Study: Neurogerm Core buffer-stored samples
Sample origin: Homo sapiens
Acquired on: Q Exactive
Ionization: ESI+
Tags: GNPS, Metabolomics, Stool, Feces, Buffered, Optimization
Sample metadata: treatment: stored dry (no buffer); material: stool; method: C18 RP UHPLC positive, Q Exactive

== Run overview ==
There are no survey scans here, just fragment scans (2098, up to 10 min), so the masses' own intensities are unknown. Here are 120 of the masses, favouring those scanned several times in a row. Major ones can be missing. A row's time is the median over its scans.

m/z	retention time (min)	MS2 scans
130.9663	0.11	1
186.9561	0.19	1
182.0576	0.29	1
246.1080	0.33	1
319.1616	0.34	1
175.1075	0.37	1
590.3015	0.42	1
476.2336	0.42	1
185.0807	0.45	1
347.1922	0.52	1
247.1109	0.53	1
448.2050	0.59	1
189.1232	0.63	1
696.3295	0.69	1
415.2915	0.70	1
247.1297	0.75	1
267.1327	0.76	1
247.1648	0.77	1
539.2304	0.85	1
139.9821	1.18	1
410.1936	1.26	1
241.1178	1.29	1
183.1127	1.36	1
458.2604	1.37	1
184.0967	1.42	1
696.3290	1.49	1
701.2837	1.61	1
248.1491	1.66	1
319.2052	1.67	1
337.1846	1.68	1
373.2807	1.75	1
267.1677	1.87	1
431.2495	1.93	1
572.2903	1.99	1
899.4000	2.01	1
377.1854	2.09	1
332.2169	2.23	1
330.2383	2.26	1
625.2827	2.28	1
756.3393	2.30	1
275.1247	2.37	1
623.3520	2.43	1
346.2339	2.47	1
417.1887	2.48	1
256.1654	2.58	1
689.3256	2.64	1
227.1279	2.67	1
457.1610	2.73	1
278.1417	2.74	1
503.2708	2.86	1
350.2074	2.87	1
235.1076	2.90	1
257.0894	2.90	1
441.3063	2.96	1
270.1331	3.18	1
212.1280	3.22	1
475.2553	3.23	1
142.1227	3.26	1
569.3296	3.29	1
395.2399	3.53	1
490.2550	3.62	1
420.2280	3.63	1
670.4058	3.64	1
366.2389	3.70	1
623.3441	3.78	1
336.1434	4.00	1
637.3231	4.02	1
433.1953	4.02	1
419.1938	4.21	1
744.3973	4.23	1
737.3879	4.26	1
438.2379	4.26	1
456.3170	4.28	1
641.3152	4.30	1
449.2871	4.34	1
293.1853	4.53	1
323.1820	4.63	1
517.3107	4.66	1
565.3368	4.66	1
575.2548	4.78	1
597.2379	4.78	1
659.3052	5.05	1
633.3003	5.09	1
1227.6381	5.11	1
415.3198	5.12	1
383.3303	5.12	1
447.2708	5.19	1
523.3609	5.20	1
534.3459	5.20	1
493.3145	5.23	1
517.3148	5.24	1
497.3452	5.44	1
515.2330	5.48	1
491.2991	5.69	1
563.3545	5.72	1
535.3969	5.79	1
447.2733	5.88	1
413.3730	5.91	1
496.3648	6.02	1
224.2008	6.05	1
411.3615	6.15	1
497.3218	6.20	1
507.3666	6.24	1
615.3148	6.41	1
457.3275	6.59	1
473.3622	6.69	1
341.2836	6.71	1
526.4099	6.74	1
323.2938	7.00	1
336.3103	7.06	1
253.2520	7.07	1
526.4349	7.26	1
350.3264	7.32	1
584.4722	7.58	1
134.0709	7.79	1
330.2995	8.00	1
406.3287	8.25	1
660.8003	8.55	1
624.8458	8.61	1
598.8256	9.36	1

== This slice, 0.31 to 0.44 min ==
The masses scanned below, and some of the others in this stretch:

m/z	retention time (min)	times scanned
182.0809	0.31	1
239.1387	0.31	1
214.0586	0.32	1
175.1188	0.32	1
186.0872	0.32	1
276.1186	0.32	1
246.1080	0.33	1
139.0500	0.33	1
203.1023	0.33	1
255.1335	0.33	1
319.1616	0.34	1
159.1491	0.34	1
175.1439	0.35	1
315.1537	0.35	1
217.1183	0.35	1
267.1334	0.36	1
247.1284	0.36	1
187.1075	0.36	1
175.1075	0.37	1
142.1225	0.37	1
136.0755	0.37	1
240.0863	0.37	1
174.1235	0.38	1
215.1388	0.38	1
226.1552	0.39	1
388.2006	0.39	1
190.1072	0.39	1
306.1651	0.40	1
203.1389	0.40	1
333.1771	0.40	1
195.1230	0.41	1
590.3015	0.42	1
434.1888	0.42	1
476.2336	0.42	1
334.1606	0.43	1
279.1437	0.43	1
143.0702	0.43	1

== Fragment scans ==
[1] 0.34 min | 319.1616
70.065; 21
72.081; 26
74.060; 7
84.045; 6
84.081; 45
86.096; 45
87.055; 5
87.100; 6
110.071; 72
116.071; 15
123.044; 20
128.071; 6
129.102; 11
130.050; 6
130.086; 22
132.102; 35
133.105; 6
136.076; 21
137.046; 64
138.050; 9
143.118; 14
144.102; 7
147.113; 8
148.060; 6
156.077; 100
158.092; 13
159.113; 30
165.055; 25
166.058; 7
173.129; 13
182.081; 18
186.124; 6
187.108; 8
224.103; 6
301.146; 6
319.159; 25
C12H23N4O6+; most likely C12H22N4O6 as [M+H]+. No structure assigned. Estimated probability 0.91.
Annotated peaks:
319.159: C12H23N4O6+ (precursor)
224.103: C10H14N3O3+
187.108: C8H15N2O3+
186.124: C8H16N3O2+
182.081: C9H12NO3+
173.129: C8H17N2O2+
165.055: C9H9O3+
159.113: C7H15N2O2+
158.092: C6H12N3O2+
156.077: C6H10N3O2+
148.060: C5H10NO4+
147.113: C6H15N2O2+
144.102: C7H14NO2+
143.118: C7H15N2O+
137.046: C5H5N4O+
136.076: C8H10NO+
132.102: C6H14NO2+
130.086: C6H12NO2+
130.050: C5H8NO3+
129.102: C6H13N2O+
128.071: C6H10NO2+
123.044: C7H7O2+
116.071: C5H10NO2+
110.071: C5H8N3+
87.055: C3H7N2O+
86.096: C5H12N+
84.081: C5H10N+
84.045: C4H6NO+
74.060: C3H8NO+
72.081: C4H10N+
70.065: C4H8N+

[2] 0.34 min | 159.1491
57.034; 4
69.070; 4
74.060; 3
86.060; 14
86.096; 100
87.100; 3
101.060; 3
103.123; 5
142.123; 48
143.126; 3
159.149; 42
Neutral formula C8H18N2O ([M+H]+); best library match C3:0 Cadaverine, SMILES CCC(=O)NCCCCCN.
Annotated peaks:
159.149: C8H19N2O+ (precursor)
142.123: C8H16NO+ (NH3 lost)
103.123: C5H15N2+ (*NCCCCCN)
86.096: C5H12N+ (*CCCCCN)
86.060: C4H8NO+ (*CNC(=O)CC)
74.060: C3H8NO+ (C5H11N lost)
69.070: C5H9+ (C3H10N2O lost)
57.034: C3H5O+

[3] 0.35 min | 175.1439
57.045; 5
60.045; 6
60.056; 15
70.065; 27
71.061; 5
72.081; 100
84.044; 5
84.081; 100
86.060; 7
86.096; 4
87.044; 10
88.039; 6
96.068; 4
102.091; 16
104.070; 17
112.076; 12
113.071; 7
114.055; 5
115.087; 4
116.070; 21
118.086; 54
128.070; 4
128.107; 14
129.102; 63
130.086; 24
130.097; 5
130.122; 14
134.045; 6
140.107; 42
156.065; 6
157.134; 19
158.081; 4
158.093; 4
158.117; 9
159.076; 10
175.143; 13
C8H19N2O2+; most likely C8H18N2O2 as [M+H]+. No structure assigned. Estimated probability 0.82.
Annotated peaks:
175.143: C8H19N2O2+ (precursor)
158.117: C8H16NO2+ (NH3 lost)
157.134: C8H17N2O+ (H2O lost)
140.107: C8H14NO+ (H2O + NH3 lost)
130.122: C7H16NO+ (CH3NO lost)
130.086: C6H12NO2+ (C2H7N lost)
129.102: C6H13N2O+ (C2H6O lost)
128.107: C7H14NO+ (CH5NO lost)
118.086: C5H12NO2+ (C3H7N lost)
116.070: C5H10NO2+ (C3H9N lost)
115.087: C5H11N2O+ (C3H8O lost)
113.071: C5H9N2O+
112.076: C6H10NO+
104.070: C4H10NO2+ (C4H9N lost)
102.091: C5H12NO+ (C3H7NO lost)
88.039: C3H6NO2+ (C5H13N lost)
87.044: C4H7O2+ (C4H12N2 lost)
86.060: C4H8NO+ (C4H11NO lost)
84.081: C5H10N+ (C3H9NO2 lost)
84.044: C4H6NO+
72.081: C4H10N+
71.061: C3H7N2+
70.065: C4H8N+
60.045: C2H6NO+
57.045: C2H5N2+

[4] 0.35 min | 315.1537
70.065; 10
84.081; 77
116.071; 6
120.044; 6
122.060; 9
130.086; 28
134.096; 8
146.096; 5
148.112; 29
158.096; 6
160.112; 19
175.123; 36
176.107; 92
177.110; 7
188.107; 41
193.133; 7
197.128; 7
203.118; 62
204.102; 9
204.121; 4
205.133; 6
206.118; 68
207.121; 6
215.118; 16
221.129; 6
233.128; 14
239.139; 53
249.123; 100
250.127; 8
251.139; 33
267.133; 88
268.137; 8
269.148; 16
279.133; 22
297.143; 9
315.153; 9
C14H23N2O6+; most likely C14H22N2O6 as [M+H]+. No structure assigned. Estimated probability 0.95. Class: Carboxylic acids and derivatives.
Possible structures for C14H22N2O6 [M+H]+ (probability):
11% NC(CCCCn1ccc(C(O)C(O)CO)c1C=O)C(=O)O
89% other
Annotated peaks:
315.153: C14H23N2O6+ (precursor)
297.143: C14H21N2O5+ (H2O lost)
279.133: C14H19N2O4+ (2 H2O lost)
269.148: C13H21N2O4+ (CH2O2 lost)
267.133: C13H19N2O4+ (CH4O2 lost)
251.139: C13H19N2O3+ (CH2O2 + H2O lost)
249.123: C13H17N2O3+
239.139: C12H19N2O3+ (C2H4O3 lost)
233.128: C13H17N2O2+
221.129: C12H17N2O2+ (C2H6O4 lost)
215.118: C13H15N2O+
206.118: C12H16NO2+
205.133: C12H17N2O+
204.102: C12H14NO2+
203.118: C12H15N2O+
197.128: C10H17N2O2+
193.133: C11H17N2O+
188.107: C12H14NO+
176.107: C11H14NO+
175.123: C11H15N2+
160.112: C11H14N+
158.096: C11H12N+
148.112: C10H14N+
146.096: C10H12N+
134.096: C9H12N+
130.086: C6H12NO2+
122.060: C7H8NO+
120.044: C7H6NO+
116.071: C5H10NO2+
84.081: C5H10N+
70.065: C4H8N+

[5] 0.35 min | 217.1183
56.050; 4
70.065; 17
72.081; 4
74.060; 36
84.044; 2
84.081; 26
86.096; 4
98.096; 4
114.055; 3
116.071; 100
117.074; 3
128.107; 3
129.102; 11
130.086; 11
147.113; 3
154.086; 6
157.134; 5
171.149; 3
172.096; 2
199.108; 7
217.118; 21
C9H17N2O4+; most likely C9H16N2O4 as [M+H]+. No structure assigned. Estimated probability 0.98.
Possible structures for C9H16N2O4 [M+H]+ (probability):
46% H-thr-pro-oh, CC(O)C(N)C(=O)N1CCCC1C(=O)O
54% other
Annotated peaks:
217.118: C9H17N2O4+ (precursor)
199.108: C9H15N2O3+ (H2O lost)
154.086: C8H12NO2+ (CH5NO2 lost)
130.086: C6H12NO2+ (C3H5NO2 lost)
129.102: C6H13N2O+ (C3H4O3 lost)
116.071: C5H10NO2+
98.096: C6H12N+
86.096: C5H12N+
84.081: C5H10N+
74.060: C3H8NO+
70.065: C4H8N+

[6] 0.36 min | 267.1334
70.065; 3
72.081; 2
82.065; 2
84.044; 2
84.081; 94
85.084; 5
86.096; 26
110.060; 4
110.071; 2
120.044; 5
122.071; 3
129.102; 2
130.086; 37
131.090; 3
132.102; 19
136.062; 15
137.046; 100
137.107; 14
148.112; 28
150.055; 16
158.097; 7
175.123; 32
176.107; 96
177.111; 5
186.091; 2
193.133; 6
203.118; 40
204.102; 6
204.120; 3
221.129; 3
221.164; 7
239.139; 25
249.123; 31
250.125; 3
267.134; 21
Best ion formula, uncertain: C13H19N2O4+. The call may need more than this one scan. Estimated probability 0.69.
Possible structures for C13H18N2O4 [M+H]+ (probability):
12% CC(=O)NC(CCCCn1cccc1C=O)C(=O)O (in silico)
88% other
Annotated peaks:
267.134: C13H19N2O4+ (precursor)
249.123: C13H17N2O3+ (H2O lost)
239.139: C12H19N2O3+ (CO lost)
204.102: C12H14NO2+ (CH5NO2 lost)
203.118: C12H15N2O+ (CH2O2 + H2O lost)
193.133: C11H17N2O+ (C2H2O3 lost)
176.107: C11H14NO+ (C2H5NO3 lost)
175.123: C11H15N2+ (C2H4O4 lost)
158.097: C11H12N+
150.055: C8H8NO2+
148.112: C10H14N+
137.107: C8H13N2+
132.102: C6H14NO2+
130.086: C6H12NO2+
120.044: C7H6NO+
86.096: C5H12N+
84.081: C5H10N+

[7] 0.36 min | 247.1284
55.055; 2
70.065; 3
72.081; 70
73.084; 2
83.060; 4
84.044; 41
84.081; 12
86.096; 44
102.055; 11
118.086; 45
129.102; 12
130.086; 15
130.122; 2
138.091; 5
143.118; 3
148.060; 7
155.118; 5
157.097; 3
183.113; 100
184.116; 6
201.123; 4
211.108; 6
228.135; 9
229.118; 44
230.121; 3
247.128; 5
Tentatively H-glu-val-oh, CC(C)C(NC(=O)C(N)CCC(=O)O)C(=O)O or a related isomer (C10H18N2O5, [M+H]+). Estimated probability 0.63.
Annotated peaks:
247.128: C10H19N2O5+ (precursor)
229.118: C10H17N2O4+ (H2O lost)
211.108: C10H15N2O3+ (2 H2O lost)
201.123: C9H17N2O3+ (CH2O2 lost)
183.113: C9H15N2O2+ (CH2O2 + H2O lost)
155.118: C8H15N2O+ (C2H4O4 lost)
148.060: C5H10NO4+ (C5H9NO lost)
138.091: C8H12NO+
130.086: C6H12NO2+
129.102: C6H13N2O+
118.086: C5H12NO2+
102.055: C4H8NO2+
86.096: C5H12N+
84.081: C5H10N+
84.044: C4H6NO+
72.081: C4H10N+

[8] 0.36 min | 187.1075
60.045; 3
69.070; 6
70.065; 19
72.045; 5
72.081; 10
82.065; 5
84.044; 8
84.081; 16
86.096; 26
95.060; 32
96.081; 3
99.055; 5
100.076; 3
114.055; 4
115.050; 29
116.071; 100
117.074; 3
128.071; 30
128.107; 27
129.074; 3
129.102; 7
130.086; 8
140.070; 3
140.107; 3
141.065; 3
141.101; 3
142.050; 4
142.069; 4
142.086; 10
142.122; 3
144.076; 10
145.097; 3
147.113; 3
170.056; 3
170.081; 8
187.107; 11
C8H15N2O3+; most likely C8H14N2O3 as [M+H]+. No structure assigned. Estimated probability 0.93.
Possible structures for C8H14N2O3 [M+H]+ (probability):
47% Alanyl-proline, CC(N)C(=O)N1CCCC1C(=O)O
4% 1-[2-(methylamino)acetyl]pyrrolidine-2-carboxylic acid, CNCC(=O)N1CCCC1C(=O)O
49% other
Annotated peaks:
187.107: C8H15N2O3+ (precursor)
170.081: C8H12NO3+ (NH3 lost)
142.086: C7H12NO2+ (CH3NO lost)
130.086: C6H12NO2+ (C2H3NO lost)
129.102: C6H13N2O+ (C2H2O2 lost)
128.107: C7H14NO+ (CHNO2 lost)
128.071: C6H10NO2+ (C2H5NO lost)
116.071: C5H10NO2+ (C3H5NO lost)
115.050: C4H7N2O2+ (C4H8O lost)
114.055: C5H8NO2+ (C3H7NO lost)
99.055: C4H7N2O+ (C4H8O2 lost)
95.060: C5H7N2+ (C3H8O3 lost)
86.096: C5H12N+
84.081: C5H10N+
84.044: C4H6NO+
82.065: C5H8N+
72.081: C4H10N+
72.045: C3H6NO+
70.065: C4H8N+
69.070: C5H9+

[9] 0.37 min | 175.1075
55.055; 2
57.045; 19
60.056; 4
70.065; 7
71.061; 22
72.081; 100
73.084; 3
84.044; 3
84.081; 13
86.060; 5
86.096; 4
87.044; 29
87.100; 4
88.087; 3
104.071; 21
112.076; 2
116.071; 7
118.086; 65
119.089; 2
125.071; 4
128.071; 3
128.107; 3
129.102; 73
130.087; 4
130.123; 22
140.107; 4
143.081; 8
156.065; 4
Tentative: Gly-Val (C7H14N2O3, [M+H]+), CC(C)C(NC(=O)CN)C(=O)O, or a close isomer.
Annotated peaks:
130.087: C6H12NO2+ (CH3NO lost)
129.102: C6H13N2O+ (CH2O2 lost)
128.071: C6H10NO2+ (CH5NO lost)
118.086: C5H12NO2+ (C2H3NO lost)
116.071: C5H10NO2+ (C2H5NO lost)
104.071: C4H10NO2+ (C3H5NO lost)
87.044: C4H7O2+ (C3H8N2O lost)
86.096: C5H12N+ (C2H3NO3 lost)
84.081: C5H10N+ (C2H5NO3 lost)
84.044: C4H6NO+ (C3H9NO2 lost)
72.081: C4H10N+
70.065: C4H8N+
55.055: C4H7+

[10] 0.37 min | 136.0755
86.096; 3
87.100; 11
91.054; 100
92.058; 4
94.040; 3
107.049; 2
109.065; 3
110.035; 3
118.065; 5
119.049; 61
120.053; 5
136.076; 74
Ion formula C8H10NO+; adduct and structure open. May be an in-source fragment. Estimated probability 1.00.
Annotated peaks:
136.076: C8H10NO+ (precursor)
119.049: C8H7O+ (NH3 lost)
118.065: C8H8N+ (H2O lost)
91.054: C7H7+ (CH3NO lost)

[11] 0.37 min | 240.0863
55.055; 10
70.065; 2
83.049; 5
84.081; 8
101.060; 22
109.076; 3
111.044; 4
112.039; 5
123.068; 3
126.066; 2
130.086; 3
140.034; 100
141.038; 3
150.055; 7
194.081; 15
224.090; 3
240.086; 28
C11H14NO5+; most likely C11H13NO5 as [M+H]+. No structure assigned. Estimated probability 0.98.
Annotated peaks:
240.086: C11H14NO5+ (precursor)
194.081: C10H12NO3+ (CH2O2 lost)
150.055: C8H8NO2+ (C3H6O3 lost)
140.034: C6H6NO3+
112.039: C5H6NO2+
101.060: C5H9O2+
84.081: C5H10N+
83.049: C5H7O+
55.055: C4H7+

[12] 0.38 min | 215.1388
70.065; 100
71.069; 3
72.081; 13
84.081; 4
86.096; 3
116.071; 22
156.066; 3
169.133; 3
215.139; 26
C10H19N2O3+; most likely C10H18N2O3 as [M+H]+. No structure assigned. Estimated probability 0.99.
Annotated peaks:
215.139: C10H19N2O3+ (precursor)
116.071: C5H10NO2+ (C5H9NO lost)
84.081: C5H10N+
72.081: C4H10N+
70.065: C4H8N+

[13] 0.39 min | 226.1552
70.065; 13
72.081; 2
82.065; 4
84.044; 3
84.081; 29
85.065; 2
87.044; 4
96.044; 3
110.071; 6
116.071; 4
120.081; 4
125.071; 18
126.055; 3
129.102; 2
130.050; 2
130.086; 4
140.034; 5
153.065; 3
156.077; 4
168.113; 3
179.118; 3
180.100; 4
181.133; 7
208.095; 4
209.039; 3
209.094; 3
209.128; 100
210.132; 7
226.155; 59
C11H20N3O2+; most likely C11H19N3O2 as [M+H]+. No structure assigned. Estimated probability 0.92.
Possible structures for C11H19N3O2 [M+H]+ (probability):
40% NCCCCC1NC(=O)C2CCCN2C1=O
60% other
Annotated peaks:
226.155: C11H20N3O2+ (precursor)
209.128: C11H17N2O2+ (NH3 lost)
181.133: C10H17N2O+ (CH3NO lost)
156.077: C6H10N3O2+ (C5H10 lost)
125.071: C6H9N2O+
116.071: C5H10NO2+
110.071: C5H8N3+
84.081: C5H10N+
82.065: C5H8N+
70.065: C4H8N+

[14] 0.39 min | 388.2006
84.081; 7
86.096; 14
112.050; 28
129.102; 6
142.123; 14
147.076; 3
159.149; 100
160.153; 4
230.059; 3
Small ions: 86.096 C5H12N+, 84.081 C5H10N+.

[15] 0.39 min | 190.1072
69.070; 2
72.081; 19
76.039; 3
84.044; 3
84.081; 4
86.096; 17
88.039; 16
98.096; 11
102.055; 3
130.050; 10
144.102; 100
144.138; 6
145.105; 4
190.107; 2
Ion formula C8H16NO4+; adduct and structure open. Estimated probability 1.00.
Annotated peaks:
190.107: C8H16NO4+ (precursor)
144.102: C7H14NO2+ (CH2O2 lost)
130.050: C5H8NO3+ (C3H8O lost)
98.096: C6H12N+ (C2H4O4 lost)
88.039: C3H6NO2+
86.096: C5H12N+
84.081: C5H10N+
72.081: C4H10N+

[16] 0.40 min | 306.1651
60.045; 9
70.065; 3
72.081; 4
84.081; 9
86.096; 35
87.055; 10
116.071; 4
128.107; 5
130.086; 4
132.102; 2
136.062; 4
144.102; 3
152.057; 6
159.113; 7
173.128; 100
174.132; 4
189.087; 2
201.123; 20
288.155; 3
C12H24N3O6+; most likely C12H23N3O6 as [M+H]+. No structure assigned. Estimated probability 0.98.
Possible structures for C12H23N3O6 [M+H]+ (probability):
16% Ser-Leu-Ser, CC(C)CC(NC(=O)C(N)CO)C(=O)NC(CO)C(=O)O
4% Ser-Ile-Ser, CCC(C)C(NC(=O)C(N)CO)C(=O)NC(CO)C(=O)O
80% other
Annotated peaks:
201.123: C9H17N2O3+
173.128: C8H17N2O2+
159.113: C7H15N2O2+
128.107: C7H14NO+
116.071: C5H10NO2+
87.055: C3H7N2O+
86.096: C5H12N+
84.081: C5H10N+
60.045: C2H6NO+

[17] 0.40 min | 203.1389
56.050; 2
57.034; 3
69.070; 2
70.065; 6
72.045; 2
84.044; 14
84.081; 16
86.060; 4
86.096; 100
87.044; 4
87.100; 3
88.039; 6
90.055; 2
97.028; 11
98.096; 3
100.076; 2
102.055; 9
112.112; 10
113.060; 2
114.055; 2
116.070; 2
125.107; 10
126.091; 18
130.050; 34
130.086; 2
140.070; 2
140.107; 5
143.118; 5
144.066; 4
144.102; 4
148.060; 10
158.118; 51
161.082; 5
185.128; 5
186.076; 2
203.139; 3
C9H19N2O3+; most likely C9H18N2O3 as [M+H]+. No structure assigned. Estimated probability 0.93. Class: Carboxylic acids and derivatives.
Possible structures for C9H18N2O3 [M+H]+ (probability):
21% Leu-ala, CC(C)CC(N)C(=O)NC(C)C(=O)O
6% H-ile-ala-oh, CCC(C)C(N)C(=O)NC(C)C(=O)O
73% other
Annotated peaks:
203.139: C9H19N2O3+ (precursor)
185.128: C9H17N2O2+ (H2O lost)
158.118: C8H16NO2+ (CH3NO lost)
144.102: C7H14NO2+ (C2H5NO lost)
143.118: C7H15N2O+ (C2H4O2 lost)
140.107: C8H14NO+ (CH5NO2 lost)
130.050: C5H8NO3+ (C4H11N lost)
126.091: C7H12NO+ (C2H7NO2 lost)
125.107: C7H13N2+ (C2H6O3 lost)
112.112: C7H14N+ (C2H5NO3 lost)
102.055: C4H8NO2+
97.028: C5H5O2+
88.039: C3H6NO2+
86.096: C5H12N+
84.081: C5H10N+
84.044: C4H6NO+
70.065: C4H8N+

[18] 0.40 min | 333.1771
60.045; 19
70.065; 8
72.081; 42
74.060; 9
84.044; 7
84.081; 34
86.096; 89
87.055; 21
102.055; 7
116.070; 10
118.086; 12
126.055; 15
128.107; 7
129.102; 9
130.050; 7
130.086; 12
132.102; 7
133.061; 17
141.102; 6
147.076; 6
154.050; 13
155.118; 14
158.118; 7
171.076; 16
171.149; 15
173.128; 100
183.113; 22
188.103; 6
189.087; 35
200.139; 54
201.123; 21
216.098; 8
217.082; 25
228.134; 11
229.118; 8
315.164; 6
C13H25N4O6+; most likely C13H24N4O6 as [M+H]+. No structure assigned. This scan alone may not settle the call. Estimated probability 0.80.
Annotated peaks:
229.118: C10H17N2O4+
228.134: C10H18N3O3+
217.082: C8H13N2O5+
216.098: C8H14N3O4+
201.123: C9H17N2O3+
200.139: C9H18N3O2+
189.087: C7H13N2O4+
188.103: C7H14N3O3+
183.113: C9H15N2O2+
173.128: C8H17N2O2+
171.149: C9H19N2O+
171.076: C7H11N2O3+
158.118: C8H16NO2+
155.118: C8H15N2O+
154.050: C7H8NO3+
147.076: C5H11N2O3+
141.102: C7H13N2O+
133.061: C4H9N2O3+
132.102: C6H14NO2+
130.086: C6H12NO2+
130.050: C5H8NO3+
129.102: C6H13N2O+
128.107: C7H14NO+
126.055: C6H8NO2+
118.086: C5H12NO2+
116.070: C5H10NO2+
102.055: C4H8NO2+
87.055: C3H7N2O+
86.096: C5H12N+
84.081: C5H10N+
84.044: C4H6NO+
74.060: C3H8NO+
72.081: C4H10N+
70.065: C4H8N+
60.045: C2H6NO+

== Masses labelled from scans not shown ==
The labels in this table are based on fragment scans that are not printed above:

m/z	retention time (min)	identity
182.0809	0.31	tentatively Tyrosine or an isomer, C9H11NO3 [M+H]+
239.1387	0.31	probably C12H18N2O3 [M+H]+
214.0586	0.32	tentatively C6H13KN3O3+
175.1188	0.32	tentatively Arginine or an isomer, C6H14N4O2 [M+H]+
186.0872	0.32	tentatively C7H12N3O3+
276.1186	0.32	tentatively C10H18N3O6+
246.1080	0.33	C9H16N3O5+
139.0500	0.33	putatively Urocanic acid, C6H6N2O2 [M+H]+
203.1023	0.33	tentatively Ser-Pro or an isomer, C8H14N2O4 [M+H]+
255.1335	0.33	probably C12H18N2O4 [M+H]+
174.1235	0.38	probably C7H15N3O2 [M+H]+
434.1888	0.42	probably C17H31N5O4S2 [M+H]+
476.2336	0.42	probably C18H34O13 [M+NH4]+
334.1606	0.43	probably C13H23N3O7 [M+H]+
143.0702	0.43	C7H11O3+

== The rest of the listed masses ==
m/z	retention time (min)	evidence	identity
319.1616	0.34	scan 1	probably C12H22N4O6 [M+H]+
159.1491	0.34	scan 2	putatively C3:0 Cadaverine, C8H18N2O [M+H]+
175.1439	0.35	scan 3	probably C8H18N2O2 [M+H]+
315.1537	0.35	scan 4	probably C14H22N2O6 [M+H]+
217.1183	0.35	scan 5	probably C9H16N2O4 [M+H]+
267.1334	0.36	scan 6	tentatively C13H19N2O4+
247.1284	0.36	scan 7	tentatively H-glu-val-oh or an isomer, C10H18N2O5 [M+H]+
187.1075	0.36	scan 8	probably C8H14N2O3 [M+H]+
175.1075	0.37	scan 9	tentatively Gly-Val or an isomer, C7H14N2O3 [M+H]+
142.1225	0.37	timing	probably [M+H-NH3]+ of the molecule that gives 159.1491 (putatively C3:0 Cadaverine)
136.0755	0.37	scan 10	C8H10NO+
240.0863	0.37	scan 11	probably C11H13NO5 [M+H]+
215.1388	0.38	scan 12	probably C10H18N2O3 [M+H]+
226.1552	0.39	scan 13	probably C11H19N3O2 [M+H]+
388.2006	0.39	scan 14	unassigned
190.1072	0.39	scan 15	C8H16NO4+
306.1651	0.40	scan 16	probably C12H23N3O6 [M+H]+
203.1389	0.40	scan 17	probably C9H18N2O3 [M+H]+
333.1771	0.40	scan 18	probably C13H24N4O6 [M+H]+
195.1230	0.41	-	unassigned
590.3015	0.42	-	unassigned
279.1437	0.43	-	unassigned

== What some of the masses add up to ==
- At 0.34 min, 2 masses probably come from one molecule, putatively C3:0 Cadaverine (C8H18N2O): 159.1491 [M+H]+ and 142.1225 [M+H-NH3]+.